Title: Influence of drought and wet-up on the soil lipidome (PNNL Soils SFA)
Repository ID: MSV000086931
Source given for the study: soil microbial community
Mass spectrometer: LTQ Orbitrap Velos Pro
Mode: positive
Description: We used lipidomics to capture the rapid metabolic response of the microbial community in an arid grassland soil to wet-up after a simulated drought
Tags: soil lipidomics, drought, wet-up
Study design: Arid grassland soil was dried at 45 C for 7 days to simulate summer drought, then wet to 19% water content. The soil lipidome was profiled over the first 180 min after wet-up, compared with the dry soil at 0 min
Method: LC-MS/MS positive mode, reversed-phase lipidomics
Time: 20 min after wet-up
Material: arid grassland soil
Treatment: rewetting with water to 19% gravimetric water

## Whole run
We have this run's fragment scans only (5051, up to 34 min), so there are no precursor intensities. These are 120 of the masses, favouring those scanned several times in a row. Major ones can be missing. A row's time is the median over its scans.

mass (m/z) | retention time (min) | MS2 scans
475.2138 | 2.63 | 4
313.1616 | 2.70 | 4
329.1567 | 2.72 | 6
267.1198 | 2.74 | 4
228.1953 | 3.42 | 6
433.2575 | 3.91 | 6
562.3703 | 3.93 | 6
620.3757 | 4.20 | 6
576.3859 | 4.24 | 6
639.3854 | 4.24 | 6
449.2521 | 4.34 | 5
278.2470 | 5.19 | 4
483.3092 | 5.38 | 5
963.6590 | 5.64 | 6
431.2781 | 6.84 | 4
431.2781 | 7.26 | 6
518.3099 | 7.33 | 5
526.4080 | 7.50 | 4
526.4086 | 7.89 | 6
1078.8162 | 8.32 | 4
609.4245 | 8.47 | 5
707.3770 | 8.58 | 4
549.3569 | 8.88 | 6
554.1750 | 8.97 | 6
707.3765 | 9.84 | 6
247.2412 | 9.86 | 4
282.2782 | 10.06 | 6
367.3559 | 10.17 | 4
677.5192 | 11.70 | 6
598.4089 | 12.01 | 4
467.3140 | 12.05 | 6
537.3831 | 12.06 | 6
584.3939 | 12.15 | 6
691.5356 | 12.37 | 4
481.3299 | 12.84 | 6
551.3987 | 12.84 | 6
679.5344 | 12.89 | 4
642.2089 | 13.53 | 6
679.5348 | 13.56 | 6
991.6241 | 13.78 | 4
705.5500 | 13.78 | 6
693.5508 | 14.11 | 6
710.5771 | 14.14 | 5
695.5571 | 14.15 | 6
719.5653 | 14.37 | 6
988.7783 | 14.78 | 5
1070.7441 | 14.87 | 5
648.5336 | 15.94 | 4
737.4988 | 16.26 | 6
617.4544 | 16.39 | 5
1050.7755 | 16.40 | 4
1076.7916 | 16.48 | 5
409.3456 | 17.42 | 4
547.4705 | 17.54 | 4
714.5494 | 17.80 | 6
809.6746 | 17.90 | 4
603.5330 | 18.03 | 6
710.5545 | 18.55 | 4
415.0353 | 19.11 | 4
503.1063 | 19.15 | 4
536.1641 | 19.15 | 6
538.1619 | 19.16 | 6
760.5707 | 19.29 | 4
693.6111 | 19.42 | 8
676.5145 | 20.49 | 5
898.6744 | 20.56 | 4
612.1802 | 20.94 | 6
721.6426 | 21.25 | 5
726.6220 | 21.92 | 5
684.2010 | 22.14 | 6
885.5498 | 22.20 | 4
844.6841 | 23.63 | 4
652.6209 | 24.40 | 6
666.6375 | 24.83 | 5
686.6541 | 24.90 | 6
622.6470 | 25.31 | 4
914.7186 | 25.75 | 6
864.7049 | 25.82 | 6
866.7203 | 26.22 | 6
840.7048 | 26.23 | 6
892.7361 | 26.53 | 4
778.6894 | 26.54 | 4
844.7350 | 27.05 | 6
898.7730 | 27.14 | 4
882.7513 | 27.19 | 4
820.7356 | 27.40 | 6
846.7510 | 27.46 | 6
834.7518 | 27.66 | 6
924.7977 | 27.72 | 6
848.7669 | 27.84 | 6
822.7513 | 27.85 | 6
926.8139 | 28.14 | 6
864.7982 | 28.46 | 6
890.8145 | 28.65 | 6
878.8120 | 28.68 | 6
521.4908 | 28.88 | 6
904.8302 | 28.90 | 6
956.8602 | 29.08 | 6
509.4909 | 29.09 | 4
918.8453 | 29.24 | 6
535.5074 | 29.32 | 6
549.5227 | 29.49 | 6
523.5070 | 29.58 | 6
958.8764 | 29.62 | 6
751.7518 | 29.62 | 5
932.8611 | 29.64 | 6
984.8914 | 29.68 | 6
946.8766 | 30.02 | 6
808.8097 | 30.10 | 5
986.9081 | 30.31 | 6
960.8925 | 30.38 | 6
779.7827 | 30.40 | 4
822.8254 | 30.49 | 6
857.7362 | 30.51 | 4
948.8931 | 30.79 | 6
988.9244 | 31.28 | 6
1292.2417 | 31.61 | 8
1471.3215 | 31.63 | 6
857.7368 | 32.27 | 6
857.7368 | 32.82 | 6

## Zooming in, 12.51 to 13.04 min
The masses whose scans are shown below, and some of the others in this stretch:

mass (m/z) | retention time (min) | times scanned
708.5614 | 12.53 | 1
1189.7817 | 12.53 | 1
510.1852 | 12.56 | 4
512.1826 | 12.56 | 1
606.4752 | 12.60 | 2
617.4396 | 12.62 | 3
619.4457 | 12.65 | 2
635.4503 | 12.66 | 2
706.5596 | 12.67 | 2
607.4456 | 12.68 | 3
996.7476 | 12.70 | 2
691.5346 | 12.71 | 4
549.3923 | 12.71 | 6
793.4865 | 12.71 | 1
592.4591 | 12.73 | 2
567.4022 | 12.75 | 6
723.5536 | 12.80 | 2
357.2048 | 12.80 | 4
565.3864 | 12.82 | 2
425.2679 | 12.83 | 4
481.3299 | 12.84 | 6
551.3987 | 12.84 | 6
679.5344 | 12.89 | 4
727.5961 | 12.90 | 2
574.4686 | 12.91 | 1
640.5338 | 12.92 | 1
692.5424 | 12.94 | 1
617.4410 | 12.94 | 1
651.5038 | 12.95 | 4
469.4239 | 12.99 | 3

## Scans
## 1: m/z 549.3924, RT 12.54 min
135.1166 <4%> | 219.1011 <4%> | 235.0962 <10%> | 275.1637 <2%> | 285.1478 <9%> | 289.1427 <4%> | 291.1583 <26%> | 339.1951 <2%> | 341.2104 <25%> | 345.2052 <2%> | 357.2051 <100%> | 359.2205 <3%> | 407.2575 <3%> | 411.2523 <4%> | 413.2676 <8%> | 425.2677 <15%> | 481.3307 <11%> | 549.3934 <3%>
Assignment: Ion formula probably C36H53O4+.
Assigned peaks:
m/z 219.1011 C13H15O3+
m/z 235.0962 C13H15O4+
m/z 285.1478 C18H21O3+
m/z 291.1583 C17H23O4+
m/z 341.2104 C22H29O3+
m/z 357.2051 C22H29O4+
m/z 411.2523 C26H35O4+
m/z 413.2676 C26H37O4+
m/z 425.2677 C27H37O4+
m/z 481.3307 C31H45O4+ (C5H8 lost)
m/z 549.3934 C36H53O4+ (precursor)

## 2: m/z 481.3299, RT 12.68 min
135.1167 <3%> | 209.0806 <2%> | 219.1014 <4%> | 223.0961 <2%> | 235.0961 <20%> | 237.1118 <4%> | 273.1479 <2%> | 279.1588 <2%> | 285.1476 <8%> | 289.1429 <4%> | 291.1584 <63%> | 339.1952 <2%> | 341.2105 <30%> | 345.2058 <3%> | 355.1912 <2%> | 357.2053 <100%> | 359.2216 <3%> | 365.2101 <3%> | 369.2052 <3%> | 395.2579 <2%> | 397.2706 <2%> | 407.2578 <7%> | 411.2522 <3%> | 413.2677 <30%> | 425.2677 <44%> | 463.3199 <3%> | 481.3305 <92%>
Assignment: Ion formula probably C31H45O4+.
Assigned peaks:
m/z 235.0961 C13H15O4+
m/z 285.1476 C18H21O3+
m/z 291.1584 C17H23O4+
m/z 341.2105 C22H29O3+
m/z 357.2053 C22H29O4+
m/z 407.2578 C27H35O3+ (C4H10O lost)
m/z 413.2677 C26H37O4+ (C5H8 lost)
m/z 425.2677 C27H37O4+ (C4H8 lost)
m/z 481.3305 C31H45O4+ (precursor)

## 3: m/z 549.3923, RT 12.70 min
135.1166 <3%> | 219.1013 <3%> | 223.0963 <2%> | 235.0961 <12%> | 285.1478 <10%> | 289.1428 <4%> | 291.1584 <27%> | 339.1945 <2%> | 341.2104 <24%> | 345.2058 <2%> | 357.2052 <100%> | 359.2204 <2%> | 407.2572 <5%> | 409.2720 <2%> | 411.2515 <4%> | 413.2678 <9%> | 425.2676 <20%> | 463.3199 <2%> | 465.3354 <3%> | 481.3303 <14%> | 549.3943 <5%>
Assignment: Ion formula probably C36H53O4+.
Assigned peaks:
m/z 235.0961 C13H15O4+
m/z 285.1478 C18H21O3+
m/z 289.1428 C17H21O4+
m/z 291.1584 C17H23O4+
m/z 341.2104 C22H29O3+
m/z 357.2052 C22H29O4+
m/z 407.2572 C27H35O3+
m/z 411.2515 C26H35O4+
m/z 413.2678 C26H37O4+
m/z 425.2676 C27H37O4+
m/z 481.3303 C31H45O4+ (C5H8 lost)
m/z 549.3943 C36H53O4+ (precursor)

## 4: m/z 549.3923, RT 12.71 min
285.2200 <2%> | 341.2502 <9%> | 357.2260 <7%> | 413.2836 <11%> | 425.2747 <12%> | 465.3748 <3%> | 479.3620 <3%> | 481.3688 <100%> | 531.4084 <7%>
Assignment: Ion formula probably C36H53O4+. A better scan would help confirm this.

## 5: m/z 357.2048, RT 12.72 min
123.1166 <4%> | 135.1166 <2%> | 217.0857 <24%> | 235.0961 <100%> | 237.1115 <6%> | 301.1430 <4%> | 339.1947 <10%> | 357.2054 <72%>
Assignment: The ion is C22H29O4+. May be an in-source fragment.
Assigned peaks:
m/z 217.0857 C13H13O3+
m/z 235.0961 C13H15O4+
m/z 237.1115 C13H17O4+
m/z 339.1947 C22H27O3+ (H2O lost)
m/z 357.2054 C22H29O4+ (precursor)

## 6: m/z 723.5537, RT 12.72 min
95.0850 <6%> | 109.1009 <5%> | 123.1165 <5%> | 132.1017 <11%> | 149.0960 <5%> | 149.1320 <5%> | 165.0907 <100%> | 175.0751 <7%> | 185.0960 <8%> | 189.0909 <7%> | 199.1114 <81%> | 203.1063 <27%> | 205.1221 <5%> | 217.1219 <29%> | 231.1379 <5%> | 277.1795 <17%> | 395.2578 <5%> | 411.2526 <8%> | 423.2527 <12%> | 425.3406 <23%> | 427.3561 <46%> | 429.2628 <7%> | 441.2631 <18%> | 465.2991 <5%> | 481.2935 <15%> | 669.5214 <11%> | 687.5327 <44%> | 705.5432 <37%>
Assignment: Likely formula C46H74O6 ([M+H]+, ion C46H75O6+).
Assigned peaks:
m/z 95.0850 C7H11+
m/z 109.1009 C8H13+
m/z 123.1165 C9H15+
m/z 149.0960 C10H13O+
m/z 149.1320 C11H17+
m/z 165.0907 C10H13O2+
m/z 175.0751 C11H11O2+
m/z 185.0960 C13H13O+
m/z 189.0909 C12H13O2+
m/z 199.1114 C14H15O+
m/z 203.1063 C13H15O2+
m/z 205.1221 C13H17O2+
m/z 217.1219 C14H17O2+
m/z 231.1379 C15H19O2+
m/z 277.1795 C17H25O3+
m/z 395.2578 C26H35O3+
m/z 411.2526 C26H35O4+
m/z 423.2527 C27H35O4+
m/z 425.3406 C29H45O2+
m/z 427.3561 C29H47O2+
m/z 429.2628 C26H37O5+
m/z 441.2631 C27H37O5+
m/z 465.2991 C30H41O4+
m/z 481.2935 C30H41O5+
m/z 669.5214 C46H69O3+ (3 H2O lost)
m/z 687.5327 C46H71O4+ (2 H2O lost)
m/z 705.5432 C46H73O5+ (H2O lost)

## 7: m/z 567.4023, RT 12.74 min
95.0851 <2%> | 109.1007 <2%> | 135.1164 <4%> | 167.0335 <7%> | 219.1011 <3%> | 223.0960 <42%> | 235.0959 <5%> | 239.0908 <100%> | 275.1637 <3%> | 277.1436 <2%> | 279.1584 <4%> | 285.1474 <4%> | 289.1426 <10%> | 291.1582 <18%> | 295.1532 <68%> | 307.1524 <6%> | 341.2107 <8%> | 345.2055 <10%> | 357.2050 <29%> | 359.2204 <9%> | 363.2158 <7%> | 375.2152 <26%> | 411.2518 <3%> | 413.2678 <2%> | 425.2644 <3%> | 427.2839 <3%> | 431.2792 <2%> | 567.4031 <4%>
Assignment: Tentatively Furoadhyperforin B, CCC(C)C(=O)C12C(=O)C3=C(OC(C(C)(C)O)C3)C(CC=C(C)C)(CC(CC=C(C)C)C1(C)CCC=C(C)C)C2=O or a related isomer (C36H54O5, [M+H]+).
Assigned peaks:
m/z 167.0335 C8H7O4+
m/z 223.0960 C12H15O4+
m/z 235.0959 C13H15O4+
m/z 239.0908 C12H15O5+
m/z 279.1584 C16H23O4+
m/z 285.1474 C18H21O3+
m/z 289.1426 C17H21O4+
m/z 291.1582 C17H23O4+
m/z 295.1532 C16H23O5+
m/z 307.1524 C17H23O5+
m/z 341.2107 C22H29O3+
m/z 345.2055 C21H29O4+
m/z 357.2050 C22H29O4+
m/z 359.2204 C22H31O4+
m/z 363.2158 C21H31O5+
m/z 375.2152 C22H31O5+
m/z 567.4031 C36H55O5+ (precursor)

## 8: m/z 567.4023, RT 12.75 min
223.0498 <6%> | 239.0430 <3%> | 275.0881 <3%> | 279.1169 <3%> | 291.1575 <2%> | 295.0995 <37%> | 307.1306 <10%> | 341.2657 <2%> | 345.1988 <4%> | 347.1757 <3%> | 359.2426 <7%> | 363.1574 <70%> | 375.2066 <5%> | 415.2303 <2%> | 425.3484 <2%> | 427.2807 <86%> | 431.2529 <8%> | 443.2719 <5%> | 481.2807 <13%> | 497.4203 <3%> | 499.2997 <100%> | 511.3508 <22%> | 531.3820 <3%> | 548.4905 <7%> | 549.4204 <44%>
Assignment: Ion formula probably C36H55O5+. Much of the strong signal is not assigned to this ion.

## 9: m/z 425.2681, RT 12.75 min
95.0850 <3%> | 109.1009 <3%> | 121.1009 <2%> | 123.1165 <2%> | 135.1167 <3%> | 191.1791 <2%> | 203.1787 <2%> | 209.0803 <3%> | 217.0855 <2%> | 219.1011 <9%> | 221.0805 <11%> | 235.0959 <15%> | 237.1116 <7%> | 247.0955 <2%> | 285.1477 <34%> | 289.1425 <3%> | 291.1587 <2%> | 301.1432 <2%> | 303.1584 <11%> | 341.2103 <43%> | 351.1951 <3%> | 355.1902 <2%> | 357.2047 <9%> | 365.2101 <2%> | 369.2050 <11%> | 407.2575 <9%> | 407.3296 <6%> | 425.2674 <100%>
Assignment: Ion formula probably C27H37O4+.
Assigned peaks:
m/z 95.0850 C7H11+
m/z 109.1009 C8H13+
m/z 121.1009 C9H13+
m/z 123.1165 C9H15+
m/z 135.1167 C10H15+
m/z 191.1791 C14H23+
m/z 203.1787 C15H23+
m/z 209.0803 C11H13O4+
m/z 217.0855 C13H13O3+
m/z 219.1011 C13H15O3+
m/z 221.0805 C12H13O4+
m/z 235.0959 C13H15O4+
m/z 237.1116 C13H17O4+
m/z 247.0955 C14H15O4+
m/z 285.1477 C18H21O3+
m/z 289.1425 C17H21O4+
m/z 291.1587 C17H23O4+
m/z 301.1432 C18H21O4+
m/z 303.1584 C18H23O4+
m/z 341.2103 C22H29O3+ (C5H8O lost)
m/z 351.1951 C23H27O3+ (C4H10O lost)
m/z 355.1902 C22H27O4+ (C5H10 lost)
m/z 357.2047 C22H29O4+ (C5H8 lost)
m/z 365.2101 C24H29O3+ (C3H8O lost)
m/z 369.2050 C23H29O4+ (C4H8 lost)
m/z 407.2575 C27H35O3+ (H2O lost)
m/z 425.2674 C27H37O4+ (precursor)

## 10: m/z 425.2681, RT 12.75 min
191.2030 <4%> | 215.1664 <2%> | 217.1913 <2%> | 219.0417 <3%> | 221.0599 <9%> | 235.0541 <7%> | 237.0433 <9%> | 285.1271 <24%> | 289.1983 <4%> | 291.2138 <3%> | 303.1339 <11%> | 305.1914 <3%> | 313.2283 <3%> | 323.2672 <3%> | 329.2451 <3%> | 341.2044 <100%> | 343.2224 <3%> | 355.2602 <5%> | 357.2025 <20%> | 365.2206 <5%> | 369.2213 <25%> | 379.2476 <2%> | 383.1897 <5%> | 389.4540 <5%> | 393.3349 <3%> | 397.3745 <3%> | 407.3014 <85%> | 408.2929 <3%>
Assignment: Ion formula probably C27H37O4+. A better scan would help confirm this. Much of the strong signal is not assigned to this ion.

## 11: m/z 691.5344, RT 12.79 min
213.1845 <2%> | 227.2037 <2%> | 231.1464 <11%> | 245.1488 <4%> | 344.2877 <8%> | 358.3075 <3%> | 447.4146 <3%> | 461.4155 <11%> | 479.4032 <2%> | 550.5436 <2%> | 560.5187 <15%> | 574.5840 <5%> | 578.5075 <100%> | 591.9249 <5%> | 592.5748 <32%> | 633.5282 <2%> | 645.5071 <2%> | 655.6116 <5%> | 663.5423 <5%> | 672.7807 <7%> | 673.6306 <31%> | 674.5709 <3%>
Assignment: Reads as inorganic or metal-containing ion.

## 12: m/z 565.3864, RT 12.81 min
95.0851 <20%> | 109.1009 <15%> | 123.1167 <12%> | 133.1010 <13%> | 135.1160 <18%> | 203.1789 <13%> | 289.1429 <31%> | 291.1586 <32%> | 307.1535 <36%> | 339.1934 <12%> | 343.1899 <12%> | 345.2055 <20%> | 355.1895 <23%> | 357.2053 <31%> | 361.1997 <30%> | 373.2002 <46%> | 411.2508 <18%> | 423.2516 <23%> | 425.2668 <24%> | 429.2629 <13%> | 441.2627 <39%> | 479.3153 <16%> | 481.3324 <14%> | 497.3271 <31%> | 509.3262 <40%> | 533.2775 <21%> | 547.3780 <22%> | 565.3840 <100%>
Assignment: The ion is C36H53O5+.
Assigned peaks:
m/z 95.0851 C7H11+
m/z 109.1009 C8H13+
m/z 123.1167 C9H15+
m/z 133.1010 C10H13+
m/z 135.1160 C10H15+
m/z 203.1789 C15H23+
m/z 289.1429 C17H21O4+
m/z 291.1586 C17H23O4+
m/z 307.1535 C17H23O5+
m/z 339.1934 C22H27O3+
m/z 343.1899 C21H27O4+
m/z 345.2055 C21H29O4+
m/z 355.1895 C22H27O4+
m/z 357.2053 C22H29O4+
m/z 361.1997 C21H29O5+
m/z 373.2002 C22H29O5+
m/z 411.2508 C26H35O4+
m/z 423.2516 C27H35O4+
m/z 425.2668 C27H37O4+
m/z 429.2629 C26H37O5+
m/z 441.2627 C27H37O5+
m/z 479.3153 C31H43O4+ (C5H10O lost)
m/z 509.3262 C32H45O5+ (C4H8 lost)
m/z 547.3780 C36H51O4+ (H2O lost)
m/z 565.3840 C36H53O5+ (precursor)

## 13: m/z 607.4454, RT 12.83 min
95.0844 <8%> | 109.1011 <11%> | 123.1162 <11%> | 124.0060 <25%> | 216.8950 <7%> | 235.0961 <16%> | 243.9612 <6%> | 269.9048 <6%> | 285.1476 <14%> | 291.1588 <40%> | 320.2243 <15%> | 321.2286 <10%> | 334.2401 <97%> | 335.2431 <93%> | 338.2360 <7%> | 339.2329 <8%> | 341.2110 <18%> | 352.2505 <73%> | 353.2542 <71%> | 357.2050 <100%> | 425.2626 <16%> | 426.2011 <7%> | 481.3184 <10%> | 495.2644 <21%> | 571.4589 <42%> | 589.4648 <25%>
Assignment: Small ions: 123.1162 C9H15+, 109.1011 C8H13+. Candidate ion formulas, none certain: C38H59N2O4+, score 0.10. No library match.

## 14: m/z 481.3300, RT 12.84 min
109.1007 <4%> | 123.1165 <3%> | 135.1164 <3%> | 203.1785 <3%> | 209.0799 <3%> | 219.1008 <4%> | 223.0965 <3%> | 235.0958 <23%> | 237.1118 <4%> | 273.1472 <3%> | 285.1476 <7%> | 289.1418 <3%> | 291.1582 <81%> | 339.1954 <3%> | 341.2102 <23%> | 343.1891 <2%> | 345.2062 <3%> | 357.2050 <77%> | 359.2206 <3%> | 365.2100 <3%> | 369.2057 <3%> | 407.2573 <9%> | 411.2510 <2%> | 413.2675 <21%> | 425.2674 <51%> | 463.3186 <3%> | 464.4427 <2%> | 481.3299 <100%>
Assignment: Ion formula probably C31H45O4+.
Assigned peaks:
m/z 109.1007 C8H13+
m/z 209.0799 C11H13O4+
m/z 219.1008 C13H15O3+
m/z 235.0958 C13H15O4+
m/z 237.1118 C13H17O4+
m/z 285.1476 C18H21O3+
m/z 291.1582 C17H23O4+
m/z 341.2102 C22H29O3+
m/z 357.2050 C22H29O4+
m/z 369.2057 C23H29O4+
m/z 407.2573 C27H35O3+ (C4H10O lost)
m/z 413.2675 C26H37O4+ (C5H8 lost)
m/z 425.2674 C27H37O4+ (C4H8 lost)
m/z 481.3299 C31H45O4+ (precursor)

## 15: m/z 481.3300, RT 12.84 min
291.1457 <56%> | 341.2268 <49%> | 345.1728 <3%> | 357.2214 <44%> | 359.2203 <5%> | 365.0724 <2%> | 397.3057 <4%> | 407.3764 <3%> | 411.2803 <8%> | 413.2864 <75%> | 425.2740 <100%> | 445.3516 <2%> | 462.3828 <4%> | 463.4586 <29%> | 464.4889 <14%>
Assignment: Ion formula probably C31H45O4+. A better scan would help confirm this. Much of the strong signal is not assigned to this ion.

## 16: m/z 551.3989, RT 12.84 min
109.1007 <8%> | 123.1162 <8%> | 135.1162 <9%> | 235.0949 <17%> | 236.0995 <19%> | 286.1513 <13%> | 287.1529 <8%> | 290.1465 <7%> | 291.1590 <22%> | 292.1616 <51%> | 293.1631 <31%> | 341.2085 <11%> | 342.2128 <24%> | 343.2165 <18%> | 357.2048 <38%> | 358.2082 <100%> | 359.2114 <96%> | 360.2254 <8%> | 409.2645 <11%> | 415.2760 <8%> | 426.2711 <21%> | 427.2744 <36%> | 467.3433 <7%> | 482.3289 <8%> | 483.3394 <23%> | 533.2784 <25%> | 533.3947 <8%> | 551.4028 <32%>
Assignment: Ion formula probably C36H53O4+. What was isolated is the M+2 isotope of that ion.

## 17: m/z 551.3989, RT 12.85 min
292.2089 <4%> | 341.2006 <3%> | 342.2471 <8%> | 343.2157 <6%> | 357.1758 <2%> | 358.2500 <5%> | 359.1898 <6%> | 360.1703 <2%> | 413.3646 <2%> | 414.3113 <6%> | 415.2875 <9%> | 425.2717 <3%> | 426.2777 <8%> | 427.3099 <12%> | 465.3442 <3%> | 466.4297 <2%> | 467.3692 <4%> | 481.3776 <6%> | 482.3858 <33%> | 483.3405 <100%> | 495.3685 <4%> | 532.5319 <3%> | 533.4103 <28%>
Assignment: Ion formula probably C36H53O4+. What was isolated is the M+2 isotope of that ion.

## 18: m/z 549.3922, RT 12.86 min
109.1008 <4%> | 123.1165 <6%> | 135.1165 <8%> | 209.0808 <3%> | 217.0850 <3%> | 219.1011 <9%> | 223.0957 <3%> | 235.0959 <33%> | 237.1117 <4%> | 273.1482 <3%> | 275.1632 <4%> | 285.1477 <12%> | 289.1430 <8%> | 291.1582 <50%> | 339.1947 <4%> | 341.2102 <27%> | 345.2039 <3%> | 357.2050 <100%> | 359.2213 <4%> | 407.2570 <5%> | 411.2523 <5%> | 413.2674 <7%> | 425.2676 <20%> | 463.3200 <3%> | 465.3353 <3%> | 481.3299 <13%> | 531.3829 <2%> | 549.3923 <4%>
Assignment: Ion formula probably C36H53O4+.
Assigned peaks:
m/z 109.1008 C8H13+
m/z 123.1165 C9H15+
m/z 135.1165 C10H15+
m/z 219.1011 C13H15O3+
m/z 235.0959 C13H15O4+
m/z 237.1117 C13H17O4+
m/z 285.1477 C18H21O3+
m/z 289.1430 C17H21O4+
m/z 291.1582 C17H23O4+
m/z 339.1947 C22H27O3+
m/z 341.2102 C22H29O3+
m/z 357.2050 C22H29O4+
m/z 359.2213 C22H31O4+
m/z 407.2570 C27H35O3+
m/z 411.2523 C26H35O4+
m/z 413.2674 C26H37O4+
m/z 425.2676 C27H37O4+
m/z 481.3299 C31H45O4+ (C5H8 lost)
m/z 549.3923 C36H53O4+ (precursor)

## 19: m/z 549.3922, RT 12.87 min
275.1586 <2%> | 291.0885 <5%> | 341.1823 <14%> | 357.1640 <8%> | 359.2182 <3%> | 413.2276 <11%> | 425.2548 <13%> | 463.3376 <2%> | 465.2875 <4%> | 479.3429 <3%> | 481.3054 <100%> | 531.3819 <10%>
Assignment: Ion formula probably C36H53O4+. A better scan would help confirm this. Much of the strong signal is not assigned to this ion.

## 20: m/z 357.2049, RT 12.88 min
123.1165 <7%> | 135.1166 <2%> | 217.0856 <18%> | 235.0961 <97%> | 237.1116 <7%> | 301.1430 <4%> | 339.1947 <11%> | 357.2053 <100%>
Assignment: The ion is C22H29O4+. May be an in-source fragment.
Assigned peaks:
m/z 123.1165 C9H15+
m/z 217.0856 C13H13O3+
m/z 235.0961 C13H15O4+
m/z 237.1116 C13H17O4+
m/z 339.1947 C22H27O3+ (H2O lost)
m/z 357.2053 C22H29O4+ (precursor)

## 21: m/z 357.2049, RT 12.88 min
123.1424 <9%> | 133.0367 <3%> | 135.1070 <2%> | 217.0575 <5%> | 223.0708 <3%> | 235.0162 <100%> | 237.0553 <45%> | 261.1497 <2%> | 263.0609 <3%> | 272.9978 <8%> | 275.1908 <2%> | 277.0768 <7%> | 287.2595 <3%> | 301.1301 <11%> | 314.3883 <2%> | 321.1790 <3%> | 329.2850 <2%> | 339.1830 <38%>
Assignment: The ion is C22H29O4+. A better scan would help confirm this. Much of the strong signal is not assigned to this ion.

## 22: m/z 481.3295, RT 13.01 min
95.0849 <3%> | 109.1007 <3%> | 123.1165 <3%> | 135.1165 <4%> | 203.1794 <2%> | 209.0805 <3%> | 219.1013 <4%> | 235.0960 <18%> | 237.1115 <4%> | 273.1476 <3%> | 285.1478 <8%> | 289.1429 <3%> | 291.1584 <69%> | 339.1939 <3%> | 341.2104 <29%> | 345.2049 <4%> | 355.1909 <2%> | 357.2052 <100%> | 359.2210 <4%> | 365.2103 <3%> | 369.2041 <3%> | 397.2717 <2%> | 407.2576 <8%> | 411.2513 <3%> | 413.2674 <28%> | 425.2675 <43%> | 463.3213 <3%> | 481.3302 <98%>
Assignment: Ion formula probably C31H45O4+.
Assigned peaks:
m/z 235.0960 C13H15O4+
m/z 285.1478 C18H21O3+
m/z 291.1584 C17H23O4+
m/z 341.2104 C22H29O3+
m/z 357.2052 C22H29O4+
m/z 407.2576 C27H35O3+ (C4H10O lost)
m/z 413.2674 C26H37O4+ (C5H8 lost)
m/z 425.2675 C27H37O4+ (C4H8 lost)
m/z 481.3302 C31H45O4+ (precursor)

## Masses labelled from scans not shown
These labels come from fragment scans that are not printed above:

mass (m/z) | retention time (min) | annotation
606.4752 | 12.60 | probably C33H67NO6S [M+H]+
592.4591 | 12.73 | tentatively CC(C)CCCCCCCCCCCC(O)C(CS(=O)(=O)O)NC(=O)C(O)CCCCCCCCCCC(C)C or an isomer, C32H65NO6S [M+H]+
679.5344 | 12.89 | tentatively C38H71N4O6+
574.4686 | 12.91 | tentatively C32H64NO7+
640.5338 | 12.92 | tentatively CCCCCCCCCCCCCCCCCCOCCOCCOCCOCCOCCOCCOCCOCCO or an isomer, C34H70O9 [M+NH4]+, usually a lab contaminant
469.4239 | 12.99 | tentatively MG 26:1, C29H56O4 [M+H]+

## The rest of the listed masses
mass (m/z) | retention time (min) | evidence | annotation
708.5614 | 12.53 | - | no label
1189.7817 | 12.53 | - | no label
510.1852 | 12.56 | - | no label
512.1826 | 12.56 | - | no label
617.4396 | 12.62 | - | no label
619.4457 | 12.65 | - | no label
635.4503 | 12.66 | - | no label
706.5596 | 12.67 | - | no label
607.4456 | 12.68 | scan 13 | no label
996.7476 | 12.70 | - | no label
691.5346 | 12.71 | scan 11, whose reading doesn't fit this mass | no label
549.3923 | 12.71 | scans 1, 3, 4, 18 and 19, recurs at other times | tentatively C36H53O4+ (perhaps background, or a peak's tail)
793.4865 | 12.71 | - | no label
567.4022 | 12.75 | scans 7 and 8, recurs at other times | tentatively Furoadhyperforin B or an isomer, C36H54O5 [M+H]+ (perhaps background, or a peak's tail)
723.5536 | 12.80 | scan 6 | probably C46H74O6 [M+H]+
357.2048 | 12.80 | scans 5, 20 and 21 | C22H29O4+
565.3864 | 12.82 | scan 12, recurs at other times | C36H53O5+ (perhaps background, or a peak's tail)
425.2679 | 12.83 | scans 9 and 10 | tentatively C27H37O4+
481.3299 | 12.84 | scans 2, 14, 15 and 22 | tentatively C31H45O4+
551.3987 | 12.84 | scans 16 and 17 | perhaps an isotope peak of C36H53O4+
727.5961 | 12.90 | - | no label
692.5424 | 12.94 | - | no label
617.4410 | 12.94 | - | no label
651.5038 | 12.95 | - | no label